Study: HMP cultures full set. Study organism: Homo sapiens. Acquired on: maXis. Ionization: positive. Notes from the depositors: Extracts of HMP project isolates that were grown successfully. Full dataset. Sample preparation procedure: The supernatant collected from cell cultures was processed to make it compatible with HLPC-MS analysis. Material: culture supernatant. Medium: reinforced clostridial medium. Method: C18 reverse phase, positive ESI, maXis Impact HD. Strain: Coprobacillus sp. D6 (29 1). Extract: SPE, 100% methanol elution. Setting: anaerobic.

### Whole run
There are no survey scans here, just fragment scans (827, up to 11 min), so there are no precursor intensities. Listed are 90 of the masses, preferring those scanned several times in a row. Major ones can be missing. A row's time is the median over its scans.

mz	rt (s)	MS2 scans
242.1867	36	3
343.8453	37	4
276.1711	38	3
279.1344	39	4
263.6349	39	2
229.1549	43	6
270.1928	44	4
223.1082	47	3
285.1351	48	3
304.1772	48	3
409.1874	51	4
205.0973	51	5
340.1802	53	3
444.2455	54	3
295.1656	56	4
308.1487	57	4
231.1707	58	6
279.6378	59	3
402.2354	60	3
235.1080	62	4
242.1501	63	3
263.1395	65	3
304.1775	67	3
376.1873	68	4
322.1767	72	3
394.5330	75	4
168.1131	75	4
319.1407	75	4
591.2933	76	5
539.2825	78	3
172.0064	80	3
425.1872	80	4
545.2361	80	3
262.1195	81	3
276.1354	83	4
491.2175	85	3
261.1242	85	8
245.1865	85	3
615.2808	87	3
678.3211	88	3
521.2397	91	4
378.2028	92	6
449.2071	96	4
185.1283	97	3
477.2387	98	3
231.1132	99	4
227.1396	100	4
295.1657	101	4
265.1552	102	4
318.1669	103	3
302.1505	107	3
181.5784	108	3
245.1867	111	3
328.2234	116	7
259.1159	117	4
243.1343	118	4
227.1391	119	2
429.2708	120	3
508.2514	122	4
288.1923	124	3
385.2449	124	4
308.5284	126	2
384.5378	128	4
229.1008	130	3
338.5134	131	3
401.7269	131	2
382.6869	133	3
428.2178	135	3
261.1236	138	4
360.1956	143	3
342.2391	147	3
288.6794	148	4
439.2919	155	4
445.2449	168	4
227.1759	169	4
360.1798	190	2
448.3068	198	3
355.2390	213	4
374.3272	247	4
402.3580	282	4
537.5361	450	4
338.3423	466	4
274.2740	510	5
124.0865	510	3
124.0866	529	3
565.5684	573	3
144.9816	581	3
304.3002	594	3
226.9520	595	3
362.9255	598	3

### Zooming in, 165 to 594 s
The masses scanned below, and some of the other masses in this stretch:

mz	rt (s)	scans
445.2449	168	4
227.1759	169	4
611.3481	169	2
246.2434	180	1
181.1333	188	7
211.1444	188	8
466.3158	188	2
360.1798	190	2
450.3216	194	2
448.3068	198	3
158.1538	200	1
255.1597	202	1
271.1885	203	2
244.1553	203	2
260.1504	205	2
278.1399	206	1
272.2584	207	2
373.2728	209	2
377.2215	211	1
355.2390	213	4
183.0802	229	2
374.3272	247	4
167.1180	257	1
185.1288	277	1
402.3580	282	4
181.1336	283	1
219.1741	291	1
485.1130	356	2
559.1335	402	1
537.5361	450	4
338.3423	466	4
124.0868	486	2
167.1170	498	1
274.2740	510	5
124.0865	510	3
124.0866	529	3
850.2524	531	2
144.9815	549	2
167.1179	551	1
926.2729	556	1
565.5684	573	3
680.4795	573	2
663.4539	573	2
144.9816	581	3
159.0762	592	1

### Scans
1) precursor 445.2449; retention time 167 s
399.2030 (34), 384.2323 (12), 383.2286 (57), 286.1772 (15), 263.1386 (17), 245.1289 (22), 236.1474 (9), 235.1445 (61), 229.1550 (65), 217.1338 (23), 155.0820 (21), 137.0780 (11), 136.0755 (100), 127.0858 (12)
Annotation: Mass differences fit C2H6O to 399.2030. Tentative formulas, best first: C23H33N4O5+ 0.08. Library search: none.

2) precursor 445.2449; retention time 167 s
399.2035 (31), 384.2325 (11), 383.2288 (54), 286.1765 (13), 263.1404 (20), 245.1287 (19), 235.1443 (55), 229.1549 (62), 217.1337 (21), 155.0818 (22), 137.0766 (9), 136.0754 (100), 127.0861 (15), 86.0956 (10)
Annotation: Mass differences fit C2H6O to 399.2035. Low-mass fragments fit 86.0956 C5H12N+. No confident formula. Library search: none.

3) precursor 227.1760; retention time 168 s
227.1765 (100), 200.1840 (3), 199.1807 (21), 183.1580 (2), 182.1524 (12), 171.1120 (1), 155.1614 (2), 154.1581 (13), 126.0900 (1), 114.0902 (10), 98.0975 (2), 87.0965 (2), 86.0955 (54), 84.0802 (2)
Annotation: Tentatively Cyclo(L-leucyl-leucyl), CC(C)CC1NC(=O)C(CC(C)C)NC1=O or a related isomer (C12H22N2O2, [M+H]+). (p = 0.51). Likely class: Carboxylic acids and derivatives.
Fragment ions:
- 86.0955 C5H12N+ (loss of C7H11NO2)
- 114.0902 C6H12NO+ (loss of C6H11NO)
- 154.1581 C10H20N+ (loss of C2H3NO2)
- 182.1524 C11H20NO+ (loss of CH3NO)
- 199.1807 C11H23N2O+ (loss of CO)
- 227.1765 C12H23N2O2+ precursor

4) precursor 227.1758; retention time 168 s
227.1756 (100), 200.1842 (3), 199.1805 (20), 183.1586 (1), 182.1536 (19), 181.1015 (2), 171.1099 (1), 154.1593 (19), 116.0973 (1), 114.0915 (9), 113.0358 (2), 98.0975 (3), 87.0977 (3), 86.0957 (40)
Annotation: Tentatively Cyclo(L-leucyl-leucyl), CC(C)CC1NC(=O)C(CC(C)C)NC1=O or a related isomer (C12H22N2O2, [M+H]+). (p = 0.50). Likely class: Carboxylic acids and derivatives.
Fragment ions:
- 86.0957 C5H12N+ (loss of C7H11NO2)
- 114.0915 C6H12NO+ (loss of C6H11NO)
- 154.1593 C10H20N+ (loss of C2H3NO2)
- 182.1536 C11H20NO+ (loss of CH3NO)
- 199.1805 C11H23N2O+ (loss of CO)
- 227.1756 C12H23N2O2+ precursor

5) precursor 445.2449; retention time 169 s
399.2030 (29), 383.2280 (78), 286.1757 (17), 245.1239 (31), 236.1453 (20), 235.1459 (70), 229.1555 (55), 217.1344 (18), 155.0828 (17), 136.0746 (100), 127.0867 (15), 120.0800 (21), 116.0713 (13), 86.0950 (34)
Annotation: Mass differences fit C2H6O to 399.2030. Low-mass fragments fit 116.0713 C5H10NO2+. No confident formula. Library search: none.

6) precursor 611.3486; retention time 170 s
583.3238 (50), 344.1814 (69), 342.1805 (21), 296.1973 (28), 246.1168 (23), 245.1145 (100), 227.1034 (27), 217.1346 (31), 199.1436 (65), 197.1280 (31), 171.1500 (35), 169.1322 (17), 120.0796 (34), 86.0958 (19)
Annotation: Low-mass fragments fit 171.1500 C9H19N2O+, 86.0958 C5H12N+. No confident formula. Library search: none.

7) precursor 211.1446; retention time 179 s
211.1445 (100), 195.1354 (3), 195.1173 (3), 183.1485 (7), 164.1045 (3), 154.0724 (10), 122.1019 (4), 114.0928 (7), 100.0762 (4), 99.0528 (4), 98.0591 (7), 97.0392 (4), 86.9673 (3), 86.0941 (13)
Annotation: The ion is C11H19N2O2+.

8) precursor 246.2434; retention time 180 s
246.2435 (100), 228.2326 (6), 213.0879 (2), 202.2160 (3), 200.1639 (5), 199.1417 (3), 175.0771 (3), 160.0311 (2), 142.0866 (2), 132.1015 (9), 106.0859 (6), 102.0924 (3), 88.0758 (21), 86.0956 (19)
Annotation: Tentative composition C14H32NO2+. (p = 0.87).
Fragment ions:
- 86.0956 C5H12N+ (loss of C9H20O2)
- 88.0758 C4H10NO+ (loss of C10H22O)
- 106.0859 C4H12NO2+ (loss of C10H20)
- 132.1015 C6H14NO2+ (loss of C8H18)
- 202.2160 C12H28NO+ (loss of C2H4O)
- 228.2326 C14H30NO+ (loss of H2O)
- 246.2435 C14H32NO2+ precursor

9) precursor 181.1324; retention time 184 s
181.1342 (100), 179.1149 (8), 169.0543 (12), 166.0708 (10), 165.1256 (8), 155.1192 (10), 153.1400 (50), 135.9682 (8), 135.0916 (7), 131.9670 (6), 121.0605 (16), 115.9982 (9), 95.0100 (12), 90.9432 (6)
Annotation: Tentative composition C10H17N2O+. A better scan would help confirm this.

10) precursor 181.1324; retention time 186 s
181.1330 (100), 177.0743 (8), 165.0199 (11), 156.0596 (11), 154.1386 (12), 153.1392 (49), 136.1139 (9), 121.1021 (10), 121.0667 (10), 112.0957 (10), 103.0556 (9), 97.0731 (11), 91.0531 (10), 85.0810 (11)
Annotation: Tentative composition C10H17N2O+. A better scan would help confirm this.

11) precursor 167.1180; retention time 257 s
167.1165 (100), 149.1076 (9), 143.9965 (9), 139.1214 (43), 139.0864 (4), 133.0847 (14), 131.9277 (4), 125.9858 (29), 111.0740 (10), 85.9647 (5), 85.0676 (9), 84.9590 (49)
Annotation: Tentative composition C9H15N2O+. A better scan would help confirm this.

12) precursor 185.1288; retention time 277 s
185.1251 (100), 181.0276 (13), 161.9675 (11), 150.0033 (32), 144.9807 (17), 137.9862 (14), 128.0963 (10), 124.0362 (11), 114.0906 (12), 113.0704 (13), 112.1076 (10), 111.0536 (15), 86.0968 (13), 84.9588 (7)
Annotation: Low-mass fragments fit 113.0704 C5H9N2O+, 86.0968 C5H12N+. No confident formula. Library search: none.

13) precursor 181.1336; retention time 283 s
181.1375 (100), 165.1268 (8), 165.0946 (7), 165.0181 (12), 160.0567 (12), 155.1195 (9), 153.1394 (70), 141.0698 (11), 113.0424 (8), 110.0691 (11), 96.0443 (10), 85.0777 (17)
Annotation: Mass differences fit CO to 153.1394. Low-mass fragments fit 153.1394 C9H17N2+. Tentative formulas, best first: C10H17N2O+ 0.19. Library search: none.

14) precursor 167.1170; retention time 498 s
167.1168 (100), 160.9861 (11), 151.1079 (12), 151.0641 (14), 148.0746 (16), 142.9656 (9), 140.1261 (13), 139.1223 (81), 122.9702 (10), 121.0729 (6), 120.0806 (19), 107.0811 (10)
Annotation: Mass differences fit CO to 139.1223. Low-mass fragments fit 139.1223 C8H15N2+. No confident formula. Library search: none.

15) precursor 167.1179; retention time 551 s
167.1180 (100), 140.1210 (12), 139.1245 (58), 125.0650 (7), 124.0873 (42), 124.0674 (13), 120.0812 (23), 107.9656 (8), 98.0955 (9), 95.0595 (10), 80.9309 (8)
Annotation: Tentative composition C9H15N2O+.

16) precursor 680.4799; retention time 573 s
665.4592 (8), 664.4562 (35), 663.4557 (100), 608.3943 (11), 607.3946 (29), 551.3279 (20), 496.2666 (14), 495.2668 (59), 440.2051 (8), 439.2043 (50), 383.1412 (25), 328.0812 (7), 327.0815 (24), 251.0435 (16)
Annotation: Likely Tris(2,4-di-tert-butylphenyl)phosphate, CC(C)(C)c1ccc(OP(=O)(Oc2ccc(C(C)(C)C)cc2C(C)(C)C)Oc2ccc(C(C)(C)C)cc2C(C)(C)C)c(C(C)(C)C)c1 (C42H63O4P, [M+NH4]+). (p = 0.74). Likely class: Organic phosphoric acids and derivatives.
Fragment ions:
- 383.1412 C22H24O4P+
- 439.2043 C26H32O4P+
- 495.2668 C30H40O4P+ (loss of C12H27N)
- 551.3279 C34H48O4P+ (loss of C8H19N)
- 608.3943 C38H57O4P+•
- 663.4557 C42H64O4P+ (loss of NH3)
Candidates for C42H63O4P [M+NH4]+, with the chance of each:
- Tris(2,4-di-tert-butylphenyl)phosphate, CC(C)(C)c1ccc(OP(=O)(Oc2ccc(C(C)(C)C)cc2C(C)(C)C)Oc2ccc(C(C)(C)C)cc2C(C)(C)C)c(C(C)(C)C)c1 (74%)
- other (26%)

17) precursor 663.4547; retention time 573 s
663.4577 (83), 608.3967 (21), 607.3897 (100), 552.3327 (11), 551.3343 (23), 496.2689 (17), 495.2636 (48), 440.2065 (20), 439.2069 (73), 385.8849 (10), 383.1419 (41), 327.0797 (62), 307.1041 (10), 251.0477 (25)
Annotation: Elutes with scan 16, and the two masses fit one molecule, C42H63O4P, as [M+NH4]+ there and [M+H]+ here. Likely Tris(2,4-di-tert-butylphenyl)phosphate, CC(C)(C)c1ccc(OP(=O)(Oc2ccc(C(C)(C)C)cc2C(C)(C)C)Oc2ccc(C(C)(C)C)cc2C(C)(C)C)c(C(C)(C)C)c1 (C42H63O4P, [M+H]+). (p = 0.80). Likely class: Organic phosphoric acids and derivatives.
Fragment ions:
- 383.1419 C22H24O4P+
- 495.2636 C30H40O4P+ (loss of C12H24)
- 552.3327 C34H49O4P+•
- 607.3897 C38H56O4P+ (loss of C4H8)
- 608.3967 C38H57O4P+•
- 663.4577 C42H64O4P+ precursor
Candidates for C42H63O4P [M+H]+, with the chance of each:
- Tris(2,4-di-tert-butylphenyl)phosphate, CC(C)(C)c1ccc(OP(=O)(Oc2ccc(C(C)(C)C)cc2C(C)(C)C)Oc2ccc(C(C)(C)C)cc2C(C)(C)C)c(C(C)(C)C)c1 (80%)
- other (20%)

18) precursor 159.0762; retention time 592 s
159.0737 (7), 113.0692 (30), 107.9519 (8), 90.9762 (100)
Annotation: Tentative composition C6H11N2O3+. A better scan would help confirm this. Much of the strong signal is not assigned to this ion.

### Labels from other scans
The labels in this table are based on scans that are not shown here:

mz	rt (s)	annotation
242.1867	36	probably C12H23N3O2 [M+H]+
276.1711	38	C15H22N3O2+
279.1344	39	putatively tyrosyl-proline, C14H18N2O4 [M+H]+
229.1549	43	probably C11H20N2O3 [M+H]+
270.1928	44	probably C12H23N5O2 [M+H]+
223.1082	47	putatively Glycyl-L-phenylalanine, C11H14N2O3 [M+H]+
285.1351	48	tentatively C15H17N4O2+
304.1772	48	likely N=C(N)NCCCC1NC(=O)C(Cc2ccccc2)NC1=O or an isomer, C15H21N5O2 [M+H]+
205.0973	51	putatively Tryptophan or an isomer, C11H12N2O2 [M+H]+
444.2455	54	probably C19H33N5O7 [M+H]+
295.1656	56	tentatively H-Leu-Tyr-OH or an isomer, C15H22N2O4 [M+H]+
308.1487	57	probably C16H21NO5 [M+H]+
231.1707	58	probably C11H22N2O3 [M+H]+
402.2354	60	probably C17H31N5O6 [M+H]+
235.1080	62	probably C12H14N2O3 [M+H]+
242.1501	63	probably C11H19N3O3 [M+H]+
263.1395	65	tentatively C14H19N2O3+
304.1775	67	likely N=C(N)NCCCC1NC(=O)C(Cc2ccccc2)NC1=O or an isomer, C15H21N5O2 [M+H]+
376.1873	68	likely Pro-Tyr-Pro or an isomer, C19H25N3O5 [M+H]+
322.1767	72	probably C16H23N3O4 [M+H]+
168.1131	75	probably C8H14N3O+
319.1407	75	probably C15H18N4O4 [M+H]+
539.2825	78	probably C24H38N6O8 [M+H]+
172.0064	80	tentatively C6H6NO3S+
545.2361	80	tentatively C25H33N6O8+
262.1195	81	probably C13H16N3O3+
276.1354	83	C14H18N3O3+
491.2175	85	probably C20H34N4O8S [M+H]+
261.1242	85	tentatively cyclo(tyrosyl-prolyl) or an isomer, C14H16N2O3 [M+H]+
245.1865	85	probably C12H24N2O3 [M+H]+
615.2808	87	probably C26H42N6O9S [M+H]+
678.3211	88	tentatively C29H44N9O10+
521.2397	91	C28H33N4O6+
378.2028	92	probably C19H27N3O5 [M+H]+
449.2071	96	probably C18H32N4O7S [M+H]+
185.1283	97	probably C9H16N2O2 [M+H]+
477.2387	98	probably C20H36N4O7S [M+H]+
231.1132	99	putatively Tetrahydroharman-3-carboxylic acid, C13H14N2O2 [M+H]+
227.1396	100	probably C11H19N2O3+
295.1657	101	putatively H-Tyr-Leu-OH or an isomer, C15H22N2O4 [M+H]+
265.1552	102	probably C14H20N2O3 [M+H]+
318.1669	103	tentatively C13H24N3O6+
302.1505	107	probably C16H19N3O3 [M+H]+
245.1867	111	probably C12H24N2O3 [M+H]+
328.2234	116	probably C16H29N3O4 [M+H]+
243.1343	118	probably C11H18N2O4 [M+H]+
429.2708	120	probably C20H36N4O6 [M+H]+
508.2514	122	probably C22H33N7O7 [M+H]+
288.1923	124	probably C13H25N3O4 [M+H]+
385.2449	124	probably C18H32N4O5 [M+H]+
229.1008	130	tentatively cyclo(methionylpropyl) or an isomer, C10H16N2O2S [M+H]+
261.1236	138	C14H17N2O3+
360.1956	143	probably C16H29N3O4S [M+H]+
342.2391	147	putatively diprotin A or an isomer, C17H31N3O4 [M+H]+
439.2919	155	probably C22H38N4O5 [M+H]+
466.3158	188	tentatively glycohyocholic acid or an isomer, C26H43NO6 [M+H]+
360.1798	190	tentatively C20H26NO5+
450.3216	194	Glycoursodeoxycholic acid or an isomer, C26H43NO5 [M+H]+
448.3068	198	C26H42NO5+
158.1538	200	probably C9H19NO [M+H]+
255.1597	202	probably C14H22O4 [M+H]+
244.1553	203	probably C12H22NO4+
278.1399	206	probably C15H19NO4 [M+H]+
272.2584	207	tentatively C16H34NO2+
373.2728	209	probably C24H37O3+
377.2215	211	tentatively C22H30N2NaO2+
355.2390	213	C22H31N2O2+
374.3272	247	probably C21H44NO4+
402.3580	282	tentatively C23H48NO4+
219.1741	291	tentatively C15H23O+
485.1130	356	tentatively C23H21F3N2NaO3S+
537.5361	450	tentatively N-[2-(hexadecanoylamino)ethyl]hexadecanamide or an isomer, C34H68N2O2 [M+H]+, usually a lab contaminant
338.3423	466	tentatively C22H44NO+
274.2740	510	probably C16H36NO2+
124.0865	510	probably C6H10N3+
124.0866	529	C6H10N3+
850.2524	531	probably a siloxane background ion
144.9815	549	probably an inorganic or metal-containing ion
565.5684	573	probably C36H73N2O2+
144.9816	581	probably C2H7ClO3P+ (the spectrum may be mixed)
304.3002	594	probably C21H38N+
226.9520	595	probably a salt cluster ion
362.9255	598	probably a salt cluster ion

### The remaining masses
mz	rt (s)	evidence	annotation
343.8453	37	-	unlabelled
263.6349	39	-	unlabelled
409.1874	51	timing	probably [2M+H]+ of the molecule that gives 205.0973 (putatively Tryptophan or an isomer)
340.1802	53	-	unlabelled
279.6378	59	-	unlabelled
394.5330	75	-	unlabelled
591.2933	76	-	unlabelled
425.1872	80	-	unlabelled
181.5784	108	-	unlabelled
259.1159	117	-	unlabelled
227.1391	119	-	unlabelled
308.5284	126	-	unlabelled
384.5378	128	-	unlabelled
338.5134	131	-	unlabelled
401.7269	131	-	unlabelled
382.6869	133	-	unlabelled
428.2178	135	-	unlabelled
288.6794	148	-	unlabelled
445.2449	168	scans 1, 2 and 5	unlabelled
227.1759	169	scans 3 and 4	tentatively Cyclo(L-leucyl-leucyl) or an isomer, C12H22N2O2 [M+H]+
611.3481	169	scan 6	unlabelled
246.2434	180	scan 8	tentatively C14H32NO2+
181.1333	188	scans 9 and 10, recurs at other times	tentatively C10H17N2O+ (perhaps background, or a peak's tail)
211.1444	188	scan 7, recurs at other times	probably C11H19N2O2+ (perhaps background, or a peak's tail)
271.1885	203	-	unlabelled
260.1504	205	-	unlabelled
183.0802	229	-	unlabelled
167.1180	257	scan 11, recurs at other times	tentatively C9H15N2O+ (perhaps background, or a peak's tail)
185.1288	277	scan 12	unlabelled
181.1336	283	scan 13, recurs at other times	unlabelled (perhaps background, or a peak's tail)
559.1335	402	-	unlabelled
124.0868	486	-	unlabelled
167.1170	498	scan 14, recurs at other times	unlabelled (perhaps background, or a peak's tail)
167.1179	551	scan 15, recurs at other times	tentatively C9H15N2O+ (perhaps background, or a peak's tail)
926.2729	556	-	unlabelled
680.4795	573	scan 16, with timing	probably [M+NH4]+ of the molecule that gives 663.4539 (likely Tris(2,4-di-tert-butylphenyl)phosphate), usually a lab contaminant
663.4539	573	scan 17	likely Tris(2,4-di-tert-butylphenyl)phosphate, C42H63O4P [M+H]+, usually a lab contaminant
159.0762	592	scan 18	tentatively C6H11N2O3+ (the spectrum may be mixed)

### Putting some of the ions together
- At 51 s, 2 masses probably come from one molecule, putatively Tryptophan or an isomer (C11H12N2O2): 205.0973 [M+H]+ and 409.1874 [2M+H]+.
- At 573 s, 2 masses probably come from one molecule, likely Tris(2,4-di-tert-butylphenyl)phosphate (C42H63O4P), usually a lab contaminant: 663.4539 [M+H]+ and 680.4795 [M+NH4]+.